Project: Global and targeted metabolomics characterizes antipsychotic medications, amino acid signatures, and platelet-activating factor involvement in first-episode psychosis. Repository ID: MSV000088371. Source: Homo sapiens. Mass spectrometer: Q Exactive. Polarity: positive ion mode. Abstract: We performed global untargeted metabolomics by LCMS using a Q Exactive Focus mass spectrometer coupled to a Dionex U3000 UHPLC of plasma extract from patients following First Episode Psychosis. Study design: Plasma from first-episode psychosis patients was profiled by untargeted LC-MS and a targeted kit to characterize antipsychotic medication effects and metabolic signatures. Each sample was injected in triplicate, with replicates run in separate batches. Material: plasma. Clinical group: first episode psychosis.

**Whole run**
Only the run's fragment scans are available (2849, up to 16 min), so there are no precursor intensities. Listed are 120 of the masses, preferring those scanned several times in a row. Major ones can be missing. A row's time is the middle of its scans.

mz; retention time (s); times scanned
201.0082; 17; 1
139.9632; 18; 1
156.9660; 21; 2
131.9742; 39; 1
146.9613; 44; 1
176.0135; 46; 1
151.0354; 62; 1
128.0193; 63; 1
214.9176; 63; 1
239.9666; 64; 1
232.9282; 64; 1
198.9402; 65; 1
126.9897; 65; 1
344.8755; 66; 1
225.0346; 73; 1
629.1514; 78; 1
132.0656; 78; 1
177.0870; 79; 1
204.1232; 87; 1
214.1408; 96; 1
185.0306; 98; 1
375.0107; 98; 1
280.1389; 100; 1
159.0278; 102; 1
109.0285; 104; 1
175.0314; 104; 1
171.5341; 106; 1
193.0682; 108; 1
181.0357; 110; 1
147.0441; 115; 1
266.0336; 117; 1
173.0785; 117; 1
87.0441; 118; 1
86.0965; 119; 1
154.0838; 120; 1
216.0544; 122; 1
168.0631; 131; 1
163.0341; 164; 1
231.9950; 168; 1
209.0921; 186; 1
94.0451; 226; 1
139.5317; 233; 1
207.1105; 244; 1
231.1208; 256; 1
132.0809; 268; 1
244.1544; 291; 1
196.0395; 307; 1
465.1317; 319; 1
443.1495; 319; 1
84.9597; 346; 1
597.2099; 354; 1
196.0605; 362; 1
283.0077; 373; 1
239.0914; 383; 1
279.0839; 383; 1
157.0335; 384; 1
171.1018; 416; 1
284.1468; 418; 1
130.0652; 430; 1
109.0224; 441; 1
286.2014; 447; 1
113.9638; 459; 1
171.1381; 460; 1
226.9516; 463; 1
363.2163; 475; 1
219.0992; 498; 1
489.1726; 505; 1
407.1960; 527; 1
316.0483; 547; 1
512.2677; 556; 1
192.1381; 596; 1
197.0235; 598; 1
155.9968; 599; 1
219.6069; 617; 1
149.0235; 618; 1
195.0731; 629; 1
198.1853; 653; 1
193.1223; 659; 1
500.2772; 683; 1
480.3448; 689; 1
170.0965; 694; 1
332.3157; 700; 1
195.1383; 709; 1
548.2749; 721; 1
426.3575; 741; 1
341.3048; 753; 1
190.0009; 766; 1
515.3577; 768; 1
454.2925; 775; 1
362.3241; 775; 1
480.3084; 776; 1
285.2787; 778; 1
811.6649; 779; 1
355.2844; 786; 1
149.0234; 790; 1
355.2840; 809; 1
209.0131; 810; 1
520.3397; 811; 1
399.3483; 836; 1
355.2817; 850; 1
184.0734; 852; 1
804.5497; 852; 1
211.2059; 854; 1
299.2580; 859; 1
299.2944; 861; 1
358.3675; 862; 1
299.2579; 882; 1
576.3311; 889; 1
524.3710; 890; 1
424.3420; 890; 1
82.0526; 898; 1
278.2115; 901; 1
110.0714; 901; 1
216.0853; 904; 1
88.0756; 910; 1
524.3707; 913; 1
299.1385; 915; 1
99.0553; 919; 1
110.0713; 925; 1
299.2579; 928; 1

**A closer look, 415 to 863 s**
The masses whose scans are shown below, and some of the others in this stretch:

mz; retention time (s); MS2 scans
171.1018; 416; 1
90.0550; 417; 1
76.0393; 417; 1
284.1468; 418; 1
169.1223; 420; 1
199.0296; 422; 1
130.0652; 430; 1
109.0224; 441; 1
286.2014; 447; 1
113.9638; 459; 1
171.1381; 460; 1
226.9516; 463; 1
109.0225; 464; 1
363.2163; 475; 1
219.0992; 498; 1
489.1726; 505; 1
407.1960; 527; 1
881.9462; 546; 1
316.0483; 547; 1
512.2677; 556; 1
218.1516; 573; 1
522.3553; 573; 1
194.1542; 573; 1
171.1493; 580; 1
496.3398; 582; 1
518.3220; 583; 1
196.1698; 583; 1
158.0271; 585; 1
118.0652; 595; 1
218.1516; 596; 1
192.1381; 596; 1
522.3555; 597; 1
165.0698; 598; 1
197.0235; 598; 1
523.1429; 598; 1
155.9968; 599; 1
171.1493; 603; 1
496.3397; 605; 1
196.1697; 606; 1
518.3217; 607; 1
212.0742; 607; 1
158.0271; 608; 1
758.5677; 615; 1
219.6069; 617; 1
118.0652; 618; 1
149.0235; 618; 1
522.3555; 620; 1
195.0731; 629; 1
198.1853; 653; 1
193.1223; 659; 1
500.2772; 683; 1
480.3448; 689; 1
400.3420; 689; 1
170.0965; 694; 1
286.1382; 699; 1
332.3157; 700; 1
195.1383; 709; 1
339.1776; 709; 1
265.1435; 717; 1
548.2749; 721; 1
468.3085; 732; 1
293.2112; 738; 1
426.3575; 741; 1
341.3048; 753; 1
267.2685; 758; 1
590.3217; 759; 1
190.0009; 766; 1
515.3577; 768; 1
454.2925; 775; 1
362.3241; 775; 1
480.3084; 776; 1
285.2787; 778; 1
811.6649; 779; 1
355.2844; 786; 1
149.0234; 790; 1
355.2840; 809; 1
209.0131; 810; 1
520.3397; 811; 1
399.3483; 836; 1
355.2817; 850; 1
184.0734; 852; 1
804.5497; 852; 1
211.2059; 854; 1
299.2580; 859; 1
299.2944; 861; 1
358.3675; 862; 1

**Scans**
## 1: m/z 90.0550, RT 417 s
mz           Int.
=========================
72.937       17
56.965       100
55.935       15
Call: Tentative composition C3H8NO2+. Much of the strong signal is not assigned to this ion.

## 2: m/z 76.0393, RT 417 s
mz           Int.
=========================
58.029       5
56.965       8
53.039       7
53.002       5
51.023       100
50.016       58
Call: Ion formula C2H6NO2+; adduct and structure open. Much of the strong signal is not assigned to this ion.

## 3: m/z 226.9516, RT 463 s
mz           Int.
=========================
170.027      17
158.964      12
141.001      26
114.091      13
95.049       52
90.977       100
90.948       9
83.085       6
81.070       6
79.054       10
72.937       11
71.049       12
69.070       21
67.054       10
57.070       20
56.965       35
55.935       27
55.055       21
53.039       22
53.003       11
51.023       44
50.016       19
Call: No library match. Formula: undetermined.

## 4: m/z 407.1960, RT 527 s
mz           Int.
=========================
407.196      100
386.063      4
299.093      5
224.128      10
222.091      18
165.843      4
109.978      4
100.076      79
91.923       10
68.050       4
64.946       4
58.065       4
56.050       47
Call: [M+H]+ of C24H26N2O4; best candidate, uncertain: Carvedilol, COc1ccccc1OCCNCC(O)COc1cccc2[nH]c3ccccc3c12. Confidence 0.69. Likely class: Indoles and derivatives.
Peak assignments:
- m/z 407.196 precursor
- m/z 224.128 C12H18NO3+ loss of C12H9NO
- m/z 222.091 C15H12NO+ loss of C9H15NO3
- m/z 100.076 C5H10NO+
- m/z 68.050 C4H6N+
- m/z 58.065 C3H8N+
- m/z 56.050 C3H6N+
Chance of each structure for C24H26N2O4 [M+H]+:
- Carvedilol, COc1ccccc1OCCNCC(O)COc1cccc2[nH]c3ccccc3c12, p=0.69
- COc1ccccc1OCCNCC(O)COc1cccc2c1[nH]c1ccccc12, p=0.06
- something else, p=0.25

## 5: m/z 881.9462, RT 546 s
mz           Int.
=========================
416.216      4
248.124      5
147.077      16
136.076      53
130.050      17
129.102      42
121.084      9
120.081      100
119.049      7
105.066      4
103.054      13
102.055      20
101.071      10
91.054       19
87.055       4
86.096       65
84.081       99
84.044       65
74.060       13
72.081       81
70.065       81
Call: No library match. Formula: undetermined. By mass alone: 147.077 C5H11N2O3+, 136.076 C8H10NO+, 130.050 C5H8NO3+, 129.102 C6H13N2O+, 120.081 C8H10N+, 103.054 C8H7+, 102.055 C4H8NO2+, 101.071 C4H9N2O+, 91.054 C7H7+, 86.096 C5H12N+, 84.081 C5H10N+, 84.044 C4H6NO+, 74.060 C3H8NO+, 72.081 C4H10N+, 70.065 C4H8N+. Commonly read as 136.076 (tyrosine immonium), 120.081 (phenylalanine immonium), 91.054 (benzyl or tropylium), though other structures fit.

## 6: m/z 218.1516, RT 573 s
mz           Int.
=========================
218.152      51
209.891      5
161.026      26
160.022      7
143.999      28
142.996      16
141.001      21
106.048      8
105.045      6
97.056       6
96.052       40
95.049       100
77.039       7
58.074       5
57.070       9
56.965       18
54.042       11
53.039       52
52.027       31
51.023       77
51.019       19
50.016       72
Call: Ion formula C12H21NNaO+; adduct and structure open. Another ion of the same compound would help confirm this. Confidence 0.97.
Peak assignments:
- m/z 218.152 precursor
- m/z 95.049 C6H7O+ loss of C6H14NNa
- m/z 77.039 C6H5+
- m/z 57.070 C4H9+ loss of C8H12NNaO
- m/z 53.039 C4H5+ loss of C8H16NNaO
- m/z 51.023 C4H3+ loss of C8H18NNaO
- m/z 50.016 C4H2+•

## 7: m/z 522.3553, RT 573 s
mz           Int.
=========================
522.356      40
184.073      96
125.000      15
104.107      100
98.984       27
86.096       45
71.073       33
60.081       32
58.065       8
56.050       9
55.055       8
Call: Lipid: LPC 18:1 (C26H52NO7P, [M+H]+). The chain is known only by its carbons and double bonds.
Peak assignments:
- m/z 522.356 precursor
- m/z 184.073 C5H15NO4P+
- m/z 125.000 C2H6O4P+
- m/z 104.107 C5H14NO+
- m/z 98.984 H4O4P+
- m/z 86.096 C5H12N+
- m/z 60.081 C3H10N+
- m/z 58.065 C3H8N+
- m/z 56.050 C3H6N+
- m/z 55.055 C4H7+

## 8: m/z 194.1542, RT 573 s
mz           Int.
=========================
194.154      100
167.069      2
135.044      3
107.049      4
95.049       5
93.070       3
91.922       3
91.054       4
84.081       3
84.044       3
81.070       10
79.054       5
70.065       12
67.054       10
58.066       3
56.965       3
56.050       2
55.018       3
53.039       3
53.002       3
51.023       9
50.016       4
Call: Tentative composition C12H20NO+. Confidence 0.75.
Peak assignments:
- m/z 194.154 precursor
- m/z 107.049 C7H7O+ loss of C5H13N
- m/z 95.049 C6H7O+ loss of C6H13N
- m/z 93.070 C7H9+ loss of C5H11NO
- m/z 91.054 C7H7+ loss of C5H13NO
- m/z 84.081 C5H10N+ loss of C7H10O
- m/z 84.044 C4H6NO+ loss of C8H14
- m/z 81.070 C6H9+ loss of C6H11NO
- m/z 79.054 C6H7+ loss of C6H13NO
- m/z 70.065 C4H8N+ loss of C8H12O
- m/z 67.054 C5H7+ loss of C7H13NO
- m/z 58.066 C3H8N+ loss of C9H12O
- m/z 56.050 C3H6N+ loss of C9H14O
- m/z 55.018 C3H3O+ loss of C9H17N
- m/z 53.039 C4H5+ loss of C8H15NO
- m/z 53.002 C3HO+ loss of C9H19N
- m/z 51.023 C4H3+ loss of C8H17NO
- m/z 50.016 C4H2+•

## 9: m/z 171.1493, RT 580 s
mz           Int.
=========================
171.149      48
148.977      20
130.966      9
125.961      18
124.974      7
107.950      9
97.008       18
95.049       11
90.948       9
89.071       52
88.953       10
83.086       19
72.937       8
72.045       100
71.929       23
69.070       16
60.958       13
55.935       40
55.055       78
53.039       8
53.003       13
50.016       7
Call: C9H19N2O+; most likely C9H18N2O as [M+H]+. No structure assigned. Confidence 0.94.
Peak assignments:
- m/z 171.149 precursor
- m/z 89.071 C3H9N2O+ loss of C6H10
- m/z 83.086 C6H11+ loss of C3H8N2O
- m/z 72.045 C3H6NO+ loss of C6H13N
- m/z 69.070 C5H9+ loss of C4H10N2O
- m/z 55.055 C4H7+ loss of C5H12N2O
- m/z 53.039 C4H5+ loss of C5H14N2O
- m/z 53.003 C3HO+
Chance of each structure for C9H18N2O [M+H]+:
- 3-Cyclohexyl-1,1-dimethylurea, CN(C)C(=O)NC1CCCCC1, p=0.31
- N,N,4,4,6-pentamethyl-5,6-dihydro-1,3-oxazin-2-amine, CC1CC(C)(C)N=C(N(C)C)O1, p=0.03
- something else, p=0.66

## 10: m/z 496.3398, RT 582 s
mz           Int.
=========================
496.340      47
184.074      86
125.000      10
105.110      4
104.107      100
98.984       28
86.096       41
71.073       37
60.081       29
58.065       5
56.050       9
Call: Lipid: LPC 16:0 (C24H50NO7P, [M+H]+).
Peak assignments:
- m/z 496.340 precursor
- m/z 184.074 C5H15NO4P+
- m/z 125.000 C2H6O4P+
- m/z 104.107 C5H14NO+
- m/z 98.984 H4O4P+
- m/z 86.096 C5H12N+
- m/z 60.081 C3H10N+
- m/z 58.065 C3H8N+
- m/z 56.050 C3H6N+

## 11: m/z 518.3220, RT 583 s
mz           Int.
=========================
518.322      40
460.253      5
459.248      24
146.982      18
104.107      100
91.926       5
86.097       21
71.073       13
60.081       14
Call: Tentative: LPC 16:0 (C24H50NO7P, [M+Na]+). (lysophosphatidylcholine).
Peak assignments:
- m/z 518.322 precursor
- m/z 459.248 C21H41NaO7P+ loss of C3H9N
- m/z 146.982 C2H5NaO4P+
- m/z 104.107 C5H14NO+
- m/z 86.097 C5H12N+
- m/z 60.081 C3H10N+

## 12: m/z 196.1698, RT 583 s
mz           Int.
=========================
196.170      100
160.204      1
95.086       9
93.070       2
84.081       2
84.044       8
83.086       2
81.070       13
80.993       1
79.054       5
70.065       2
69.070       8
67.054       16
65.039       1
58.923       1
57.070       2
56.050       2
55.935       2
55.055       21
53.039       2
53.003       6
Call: C12H22NO+; most likely C12H21NO as [M+H]+. No structure assigned. Confidence 0.74.
Peak assignments:
- m/z 196.170 precursor
- m/z 95.086 C7H11+ loss of C5H11NO
- m/z 93.070 C7H9+ loss of C5H13NO
- m/z 84.081 C5H10N+ loss of C7H12O
- m/z 84.044 C4H6NO+ loss of C8H16
- m/z 83.086 C6H11+ loss of C6H11NO
- m/z 81.070 C6H9+ loss of C6H13NO
- m/z 79.054 C6H7+ loss of C6H15NO
- m/z 70.065 C4H8N+ loss of C8H14O
- m/z 69.070 C5H9+ loss of C7H13NO
- m/z 67.054 C5H7+ loss of C7H15NO
- m/z 65.039 C5H5+ loss of C7H17NO
- m/z 57.070 C4H9+ loss of C8H13NO
- m/z 56.050 C3H6N+ loss of C9H16O
- m/z 55.055 C4H7+ loss of C8H15NO
- m/z 53.039 C4H5+ loss of C8H17NO
- m/z 53.003 C3HO+ loss of C9H21N
Chance of each structure for C12H21NO [M+H]+:
- 5-[(E)-oct-1-enyl]pyrrolidin-2-one, CCCCCCC=CC1CCC(=O)N1, p=0.16
- something else, p=0.84

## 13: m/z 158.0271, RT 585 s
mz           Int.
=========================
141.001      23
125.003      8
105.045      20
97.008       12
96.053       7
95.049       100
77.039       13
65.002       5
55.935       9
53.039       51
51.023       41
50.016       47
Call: Formula C6H7NO2S, ion [M+H]+. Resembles Benzenesulfonamide (NS(=O)(=O)c1ccccc1) but not peak for peak; possibly an isomer.
Peak assignments:
- m/z 95.049 C6H7O+ loss of HNOS
- m/z 77.039 C6H5+ loss of H3NO2S
- m/z 65.002 C4HO+ loss of C2H7NOS
- m/z 53.039 C4H5+ loss of C2H3NO2S
- m/z 51.023 C4H3+ loss of C2H5NO2S
- m/z 50.016 C4H2+•

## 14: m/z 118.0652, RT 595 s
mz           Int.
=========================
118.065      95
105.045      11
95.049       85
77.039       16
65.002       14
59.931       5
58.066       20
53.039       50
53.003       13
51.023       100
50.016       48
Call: Ion formula C8H8N+; adduct and structure open. Confidence 0.99.
Peak assignments:
- m/z 118.065 precursor
- m/z 77.039 C6H5+ loss of C2H3N
- m/z 53.039 C4H5+ loss of C4H3N
- m/z 51.023 C4H3+ loss of C4H5N
- m/z 50.016 C4H2+•

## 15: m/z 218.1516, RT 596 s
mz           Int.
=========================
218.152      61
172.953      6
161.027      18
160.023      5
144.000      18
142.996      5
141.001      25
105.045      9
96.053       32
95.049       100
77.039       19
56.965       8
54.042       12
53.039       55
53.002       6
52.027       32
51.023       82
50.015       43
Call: Ion formula C12H21NNaO+; adduct and structure open. Another ion of the same compound would help confirm this. Confidence 0.97.
Peak assignments:
- m/z 218.152 precursor
- m/z 95.049 C6H7O+ loss of C6H14NNa
- m/z 77.039 C6H5+
- m/z 53.039 C4H5+ loss of C8H16NNaO
- m/z 53.002 C3HO+ loss of C9H20NNa
- m/z 51.023 C4H3+ loss of C8H18NNaO
- m/z 50.015 C4H2+•

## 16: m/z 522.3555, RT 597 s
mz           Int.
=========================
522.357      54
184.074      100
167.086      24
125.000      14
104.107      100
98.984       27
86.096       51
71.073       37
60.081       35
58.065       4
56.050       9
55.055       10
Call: LPC 18:1, C26H52NO7P, [M+H]+; lysophosphatidylcholine by its class-specific fragments.
Peak assignments:
- m/z 522.357 precursor
- m/z 184.074 C5H15NO4P+
- m/z 167.086 C13H11+
- m/z 125.000 C2H6O4P+
- m/z 104.107 C5H14NO+
- m/z 98.984 H4O4P+
- m/z 86.096 C5H12N+
- m/z 60.081 C3H10N+
- m/z 58.065 C3H8N+
- m/z 56.050 C3H6N+
- m/z 55.055 C4H7+

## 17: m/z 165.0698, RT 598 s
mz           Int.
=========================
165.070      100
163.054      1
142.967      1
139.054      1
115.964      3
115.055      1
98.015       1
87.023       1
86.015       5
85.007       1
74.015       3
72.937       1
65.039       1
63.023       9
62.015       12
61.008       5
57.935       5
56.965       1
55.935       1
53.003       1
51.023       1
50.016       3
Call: Tentative composition C13H9+. Confidence 0.90.
Peak assignments:
- m/z 165.070 precursor
- m/z 139.054 C11H7+ loss of C2H2
- m/z 115.055 C9H7+ loss of C4H2
- m/z 65.039 C5H5+ loss of C8H4
- m/z 63.023 C5H3+ loss of C8H6
- m/z 51.023 C4H3+ loss of C9H6
- m/z 50.016 C4H2+•
Chance of each structure:
- Fluorenol, OC1c2ccccc2-c2ccccc21 as [M+H-H2O]+, p=0.25
- Benzophenone, O=C(c1ccccc1)c1ccccc1 as [M+H-H2O]+, p=0.13
- cyclopenta[a]naphthalene, C1=Cc2ccc3ccccc3c2C=1 as [M+H]+, p=0.05
- something else, p=0.57

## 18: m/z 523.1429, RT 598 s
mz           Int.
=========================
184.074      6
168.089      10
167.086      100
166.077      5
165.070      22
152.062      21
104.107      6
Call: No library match. Candidate ion formulas, none certain: C16H31N2O15S+, score 0.15. By mass alone: 104.107 C5H14NO+.

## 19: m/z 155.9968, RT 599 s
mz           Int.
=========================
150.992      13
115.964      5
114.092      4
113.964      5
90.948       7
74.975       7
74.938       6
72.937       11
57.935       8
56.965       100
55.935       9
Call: Likely inorganic or metal-containing ion. Confidence 0.65.

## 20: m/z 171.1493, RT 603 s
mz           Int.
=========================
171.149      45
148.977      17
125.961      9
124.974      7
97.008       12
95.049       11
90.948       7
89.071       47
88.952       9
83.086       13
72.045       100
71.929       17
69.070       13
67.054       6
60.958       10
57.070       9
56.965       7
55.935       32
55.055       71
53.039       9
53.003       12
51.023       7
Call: C9H19N2O+; most likely C9H18N2O as [M+H]+. No structure assigned. Confidence 0.95.
Peak assignments:
- m/z 171.149 precursor
- m/z 89.071 C3H9N2O+ loss of C6H10
- m/z 83.086 C6H11+ loss of C3H8N2O
- m/z 72.045 C3H6NO+ loss of C6H13N
- m/z 69.070 C5H9+ loss of C4H10N2O
- m/z 67.054 C5H7+ loss of C4H12N2O
- m/z 57.070 C4H9+ loss of C5H10N2O
- m/z 55.055 C4H7+ loss of C5H12N2O
- m/z 53.039 C4H5+ loss of C5H14N2O
- m/z 53.003 C3HO+
- m/z 51.023 C4H3+
Chance of each structure for C9H18N2O [M+H]+:
- 3-Cyclohexyl-1,1-dimethylurea, CN(C)C(=O)NC1CCCCC1, p=0.31
- N,N,4,4,6-pentamethyl-5,6-dihydro-1,3-oxazin-2-amine, CC1CC(C)(C)N=C(N(C)C)O1, p=0.03
- something else, p=0.66

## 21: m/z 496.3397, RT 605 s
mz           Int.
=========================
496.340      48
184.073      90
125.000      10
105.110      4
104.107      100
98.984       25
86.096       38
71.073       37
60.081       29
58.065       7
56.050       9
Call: Lipid: LPC 16:0 (C24H50NO7P, [M+H]+). Branching and the place of the chain on the backbone are not determined.
Peak assignments:
- m/z 496.340 precursor
- m/z 184.073 C5H15NO4P+
- m/z 125.000 C2H6O4P+
- m/z 104.107 C5H14NO+
- m/z 98.984 H4O4P+
- m/z 86.096 C5H12N+
- m/z 60.081 C3H10N+
- m/z 58.065 C3H8N+
- m/z 56.050 C3H6N+

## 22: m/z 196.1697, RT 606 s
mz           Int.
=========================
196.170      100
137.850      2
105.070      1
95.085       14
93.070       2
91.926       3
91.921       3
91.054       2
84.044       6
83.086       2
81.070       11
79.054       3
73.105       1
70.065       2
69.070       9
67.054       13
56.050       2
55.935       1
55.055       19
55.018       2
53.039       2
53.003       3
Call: C12H22NO+; most likely C12H21NO as [M+H]+. No structure assigned. Confidence 0.74.
Peak assignments:
- m/z 196.170 precursor
- m/z 105.070 C8H9+
- m/z 95.085 C7H11+ loss of C5H11NO
- m/z 93.070 C7H9+ loss of C5H13NO
- m/z 91.054 C7H7+
- m/z 84.044 C4H6NO+ loss of C8H16
- m/z 83.086 C6H11+ loss of C6H11NO
- m/z 81.070 C6H9+ loss of C6H13NO
- m/z 79.054 C6H7+ loss of C6H15NO
- m/z 70.065 C4H8N+ loss of C8H14O
- m/z 69.070 C5H9+ loss of C7H13NO
- m/z 67.054 C5H7+ loss of C7H15NO
- m/z 56.050 C3H6N+ loss of C9H16O
- m/z 55.055 C4H7+ loss of C8H15NO
- m/z 55.018 C3H3O+ loss of C9H19N
- m/z 53.039 C4H5+ loss of C8H17NO
- m/z 53.003 C3HO+ loss of C9H21N
Chance of each structure for C12H21NO [M+H]+:
- 5-[(E)-oct-1-enyl]pyrrolidin-2-one, CCCCCCC=CC1CCC(=O)N1, p=0.16
- something else, p=0.84

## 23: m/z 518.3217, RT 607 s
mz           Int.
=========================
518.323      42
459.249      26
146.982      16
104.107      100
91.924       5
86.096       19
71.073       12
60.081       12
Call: Lipid LPC 16:0 (C24H50NO7P, [M+Na]+), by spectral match. Class: lysophosphatidylcholine.
Peak assignments:
- m/z 518.323 precursor
- m/z 459.249 C21H41NaO7P+ loss of C3H9N
- m/z 146.982 C2H5NaO4P+
- m/z 104.107 C5H14NO+
- m/z 86.096 C5H12N+
- m/z 60.081 C3H10N+

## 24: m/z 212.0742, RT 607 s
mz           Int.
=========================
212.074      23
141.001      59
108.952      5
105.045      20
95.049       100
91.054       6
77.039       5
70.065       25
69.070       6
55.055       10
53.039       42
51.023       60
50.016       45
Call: Tentative composition C10H14NO2S+. Confidence 0.54.
Peak assignments:
- m/z 212.074 precursor
- m/z 141.001 C6H5O2S+ loss of C4H9N
- m/z 95.049 C6H7O+ loss of C4H7NOS
- m/z 91.054 C7H7+ loss of C3H7NO2S
- m/z 77.039 C6H5+ loss of C4H9NO2S
- m/z 70.065 C4H8N+ loss of C6H6O2S
- m/z 69.070 C5H9+ loss of C5H5NO2S
- m/z 55.055 C4H7+ loss of C6H7NO2S
- m/z 53.039 C4H5+ loss of C6H9NO2S
- m/z 51.023 C4H3+ loss of C6H11NO2S
- m/z 50.016 C4H2+•
Chance of each structure for C10H13NO2S [M+H]+:
- 1-(benzenesulfonyl)pyrrolidine, O=S(=O)(c1ccccc1)N1CCCC1, p=0.44
- something else, p=0.56

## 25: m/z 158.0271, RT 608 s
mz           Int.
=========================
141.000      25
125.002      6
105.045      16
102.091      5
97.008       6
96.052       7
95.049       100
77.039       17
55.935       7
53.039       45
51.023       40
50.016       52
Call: [M+H]+ of C6H7NO2S. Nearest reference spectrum Benzenesulfonamide, NS(=O)(=O)c1ccccc1; the fit is partial, so an isomer is as likely.
Peak assignments:
- m/z 95.049 C6H7O+ loss of HNOS
- m/z 77.039 C6H5+ loss of H3NO2S
- m/z 53.039 C4H5+ loss of C2H3NO2S
- m/z 51.023 C4H3+ loss of C2H5NO2S
- m/z 50.016 C4H2+•

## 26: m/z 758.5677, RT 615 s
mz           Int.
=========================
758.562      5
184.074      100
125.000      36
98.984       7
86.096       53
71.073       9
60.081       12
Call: Fragments are those of a phosphatidylcholine. Mass fits PC 34:2, C42H80NO8P, as [M+H]+.
Peak assignments:
- m/z 758.562 precursor
- m/z 184.074 C5H15NO4P+
- m/z 125.000 C2H6O4P+
- m/z 98.984 H4O4P+
- m/z 86.096 C5H12N+
- m/z 60.081 C3H10N+

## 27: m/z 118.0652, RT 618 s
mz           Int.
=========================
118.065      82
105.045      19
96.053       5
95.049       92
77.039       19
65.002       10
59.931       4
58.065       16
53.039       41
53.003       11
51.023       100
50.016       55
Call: Ion formula C8H8N+; adduct and structure open. Confidence 0.99.
Peak assignments:
- m/z 118.065 precursor
- m/z 77.039 C6H5+ loss of C2H3N
- m/z 53.039 C4H5+ loss of C4H3N
- m/z 51.023 C4H3+ loss of C4H5N
- m/z 50.016 C4H2+•

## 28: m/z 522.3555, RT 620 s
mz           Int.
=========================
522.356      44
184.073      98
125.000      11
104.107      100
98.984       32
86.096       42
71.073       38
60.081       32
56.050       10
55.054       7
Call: lysophosphatidylcholine; LPC 18:1; C26H52NO7P; [M+H]+.
Peak assignments:
- m/z 522.356 precursor
- m/z 184.073 C5H15NO4P+
- m/z 125.000 C2H6O4P+
- m/z 104.107 C5H14NO+
- m/z 98.984 H4O4P+
- m/z 86.096 C5H12N+
- m/z 60.081 C3H10N+
- m/z 56.050 C3H6N+
- m/z 55.054 C4H7+

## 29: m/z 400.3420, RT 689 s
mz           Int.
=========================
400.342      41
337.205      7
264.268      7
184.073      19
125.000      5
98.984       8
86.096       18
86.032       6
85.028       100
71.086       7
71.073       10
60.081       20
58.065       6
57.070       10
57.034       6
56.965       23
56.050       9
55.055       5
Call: [M+H]+ of C23H45NO4. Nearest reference: CAR 16:0; the fit is partial. Class: acylcarnitine.
Peak assignments:
- m/z 400.342 precursor
- m/z 85.028 C4H5O2+
- m/z 71.086 C5H11+
- m/z 60.081 C3H10N+
- m/z 58.065 C3H8N+
- m/z 57.070 C4H9+
- m/z 57.034 C3H5O+

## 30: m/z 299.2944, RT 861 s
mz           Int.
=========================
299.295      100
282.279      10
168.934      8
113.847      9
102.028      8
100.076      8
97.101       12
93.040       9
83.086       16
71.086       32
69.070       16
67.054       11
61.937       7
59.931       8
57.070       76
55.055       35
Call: C19H39O2+; most likely C19H38O2 as [M+H]+. No structure assigned. Confidence 0.90. Likely class: Fatty Acyls.
Peak assignments:
- m/z 299.295 precursor
- m/z 97.101 C7H13+
- m/z 83.086 C6H11+
- m/z 71.086 C5H11+
- m/z 69.070 C5H9+
- m/z 67.054 C5H7+
- m/z 57.070 C4H9+
- m/z 55.055 C4H7+

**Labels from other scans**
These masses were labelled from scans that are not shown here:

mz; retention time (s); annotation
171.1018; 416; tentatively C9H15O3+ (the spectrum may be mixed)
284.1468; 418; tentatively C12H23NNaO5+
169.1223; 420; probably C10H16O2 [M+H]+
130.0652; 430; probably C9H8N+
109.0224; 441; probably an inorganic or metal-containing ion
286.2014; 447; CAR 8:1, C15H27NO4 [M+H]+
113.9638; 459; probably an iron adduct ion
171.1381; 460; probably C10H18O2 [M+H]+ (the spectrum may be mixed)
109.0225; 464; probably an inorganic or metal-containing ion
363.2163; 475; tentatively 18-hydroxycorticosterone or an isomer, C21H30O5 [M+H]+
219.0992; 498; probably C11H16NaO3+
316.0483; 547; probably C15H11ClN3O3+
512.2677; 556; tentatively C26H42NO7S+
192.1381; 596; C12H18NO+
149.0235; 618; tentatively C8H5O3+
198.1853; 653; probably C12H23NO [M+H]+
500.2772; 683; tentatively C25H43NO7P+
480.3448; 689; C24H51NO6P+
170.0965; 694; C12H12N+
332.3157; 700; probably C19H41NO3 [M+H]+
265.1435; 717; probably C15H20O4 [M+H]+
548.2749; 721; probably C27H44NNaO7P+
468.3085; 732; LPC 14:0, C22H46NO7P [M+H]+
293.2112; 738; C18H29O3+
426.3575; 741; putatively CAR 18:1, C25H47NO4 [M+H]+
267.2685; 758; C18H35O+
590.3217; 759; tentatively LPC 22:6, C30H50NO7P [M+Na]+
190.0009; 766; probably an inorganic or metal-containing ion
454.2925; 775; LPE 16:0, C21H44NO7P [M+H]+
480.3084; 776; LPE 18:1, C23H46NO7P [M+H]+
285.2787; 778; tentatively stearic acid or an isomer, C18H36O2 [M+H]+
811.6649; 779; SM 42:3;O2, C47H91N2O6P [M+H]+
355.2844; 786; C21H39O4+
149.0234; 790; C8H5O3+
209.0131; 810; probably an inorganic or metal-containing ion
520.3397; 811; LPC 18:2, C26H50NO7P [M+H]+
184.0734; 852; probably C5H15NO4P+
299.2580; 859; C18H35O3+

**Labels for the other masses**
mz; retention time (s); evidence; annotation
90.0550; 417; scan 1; tentatively C3H8NO2+ (the spectrum may be mixed)
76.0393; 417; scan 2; probably C2H6NO2+ (the spectrum may be mixed)
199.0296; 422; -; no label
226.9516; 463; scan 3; no label
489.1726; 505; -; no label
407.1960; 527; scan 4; tentatively Carvedilol, C24H26N2O4 [M+H]+
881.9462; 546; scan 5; no label
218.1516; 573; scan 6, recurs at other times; probably C12H21NNaO+ (perhaps background, or a peak's tail)
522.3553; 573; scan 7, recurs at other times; LPC 18:1, C26H52NO7P [M+H]+ (perhaps background, or a peak's tail)
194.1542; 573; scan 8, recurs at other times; tentatively C12H20NO+ (perhaps background, or a peak's tail)
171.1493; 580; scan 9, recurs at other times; probably C9H18N2O [M+H]+ (perhaps background, or a peak's tail)
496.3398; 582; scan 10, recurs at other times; LPC 16:0, C24H50NO7P [M+H]+ (perhaps background, or a peak's tail)
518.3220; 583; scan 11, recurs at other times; tentatively LPC 16:0 or an isomer, C24H50NO7P [M+Na]+ (perhaps background, or a peak's tail)
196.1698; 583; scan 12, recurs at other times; probably C12H21NO [M+H]+ (perhaps background, or a peak's tail)
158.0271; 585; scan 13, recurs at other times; tentatively Benzenesulfonamide or an isomer, C6H7NO2S [M+H]+ (perhaps background, or a peak's tail)
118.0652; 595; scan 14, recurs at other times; C8H8N+ (perhaps background, or a peak's tail)
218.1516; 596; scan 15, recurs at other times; probably C12H21NNaO+ (perhaps background, or a peak's tail)
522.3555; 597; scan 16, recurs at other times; LPC 18:1, C26H52NO7P [M+H]+ (perhaps background, or a peak's tail)
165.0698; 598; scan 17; tentatively C13H9+
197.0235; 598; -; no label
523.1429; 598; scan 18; no label
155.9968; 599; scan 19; probably an inorganic or metal-containing ion
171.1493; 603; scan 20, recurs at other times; probably C9H18N2O [M+H]+ (perhaps background, or a peak's tail)
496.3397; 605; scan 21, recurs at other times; LPC 16:0, C24H50NO7P [M+H]+ (perhaps background, or a peak's tail)
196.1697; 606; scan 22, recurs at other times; probably C12H21NO [M+H]+ (perhaps background, or a peak's tail)
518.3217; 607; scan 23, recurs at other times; putatively LPC 16:0, C24H50NO7P [M+Na]+ (perhaps background, or a peak's tail)
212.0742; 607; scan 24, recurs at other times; tentatively C10H14NO2S+ (perhaps background, or a peak's tail)
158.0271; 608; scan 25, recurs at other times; tentatively Benzenesulfonamide or an isomer, C6H7NO2S [M+H]+ (perhaps background, or a peak's tail)
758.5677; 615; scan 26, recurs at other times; PC 34:2, C42H80NO8P [M+H]+ (perhaps background, or a peak's tail)
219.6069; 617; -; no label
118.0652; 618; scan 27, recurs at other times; C8H8N+ (perhaps background, or a peak's tail)
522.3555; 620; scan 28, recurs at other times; LPC 18:1, C26H52NO7P [M+H]+ (perhaps background, or a peak's tail)
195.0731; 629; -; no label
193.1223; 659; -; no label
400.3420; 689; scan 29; tentatively CAR 16:0 or an isomer, C23H45NO4 [M+H]+
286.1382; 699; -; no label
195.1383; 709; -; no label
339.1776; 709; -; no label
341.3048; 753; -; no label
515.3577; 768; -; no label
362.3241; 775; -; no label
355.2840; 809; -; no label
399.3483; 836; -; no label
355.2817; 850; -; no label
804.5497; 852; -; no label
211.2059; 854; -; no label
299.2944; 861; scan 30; probably C19H38O2 [M+H]+
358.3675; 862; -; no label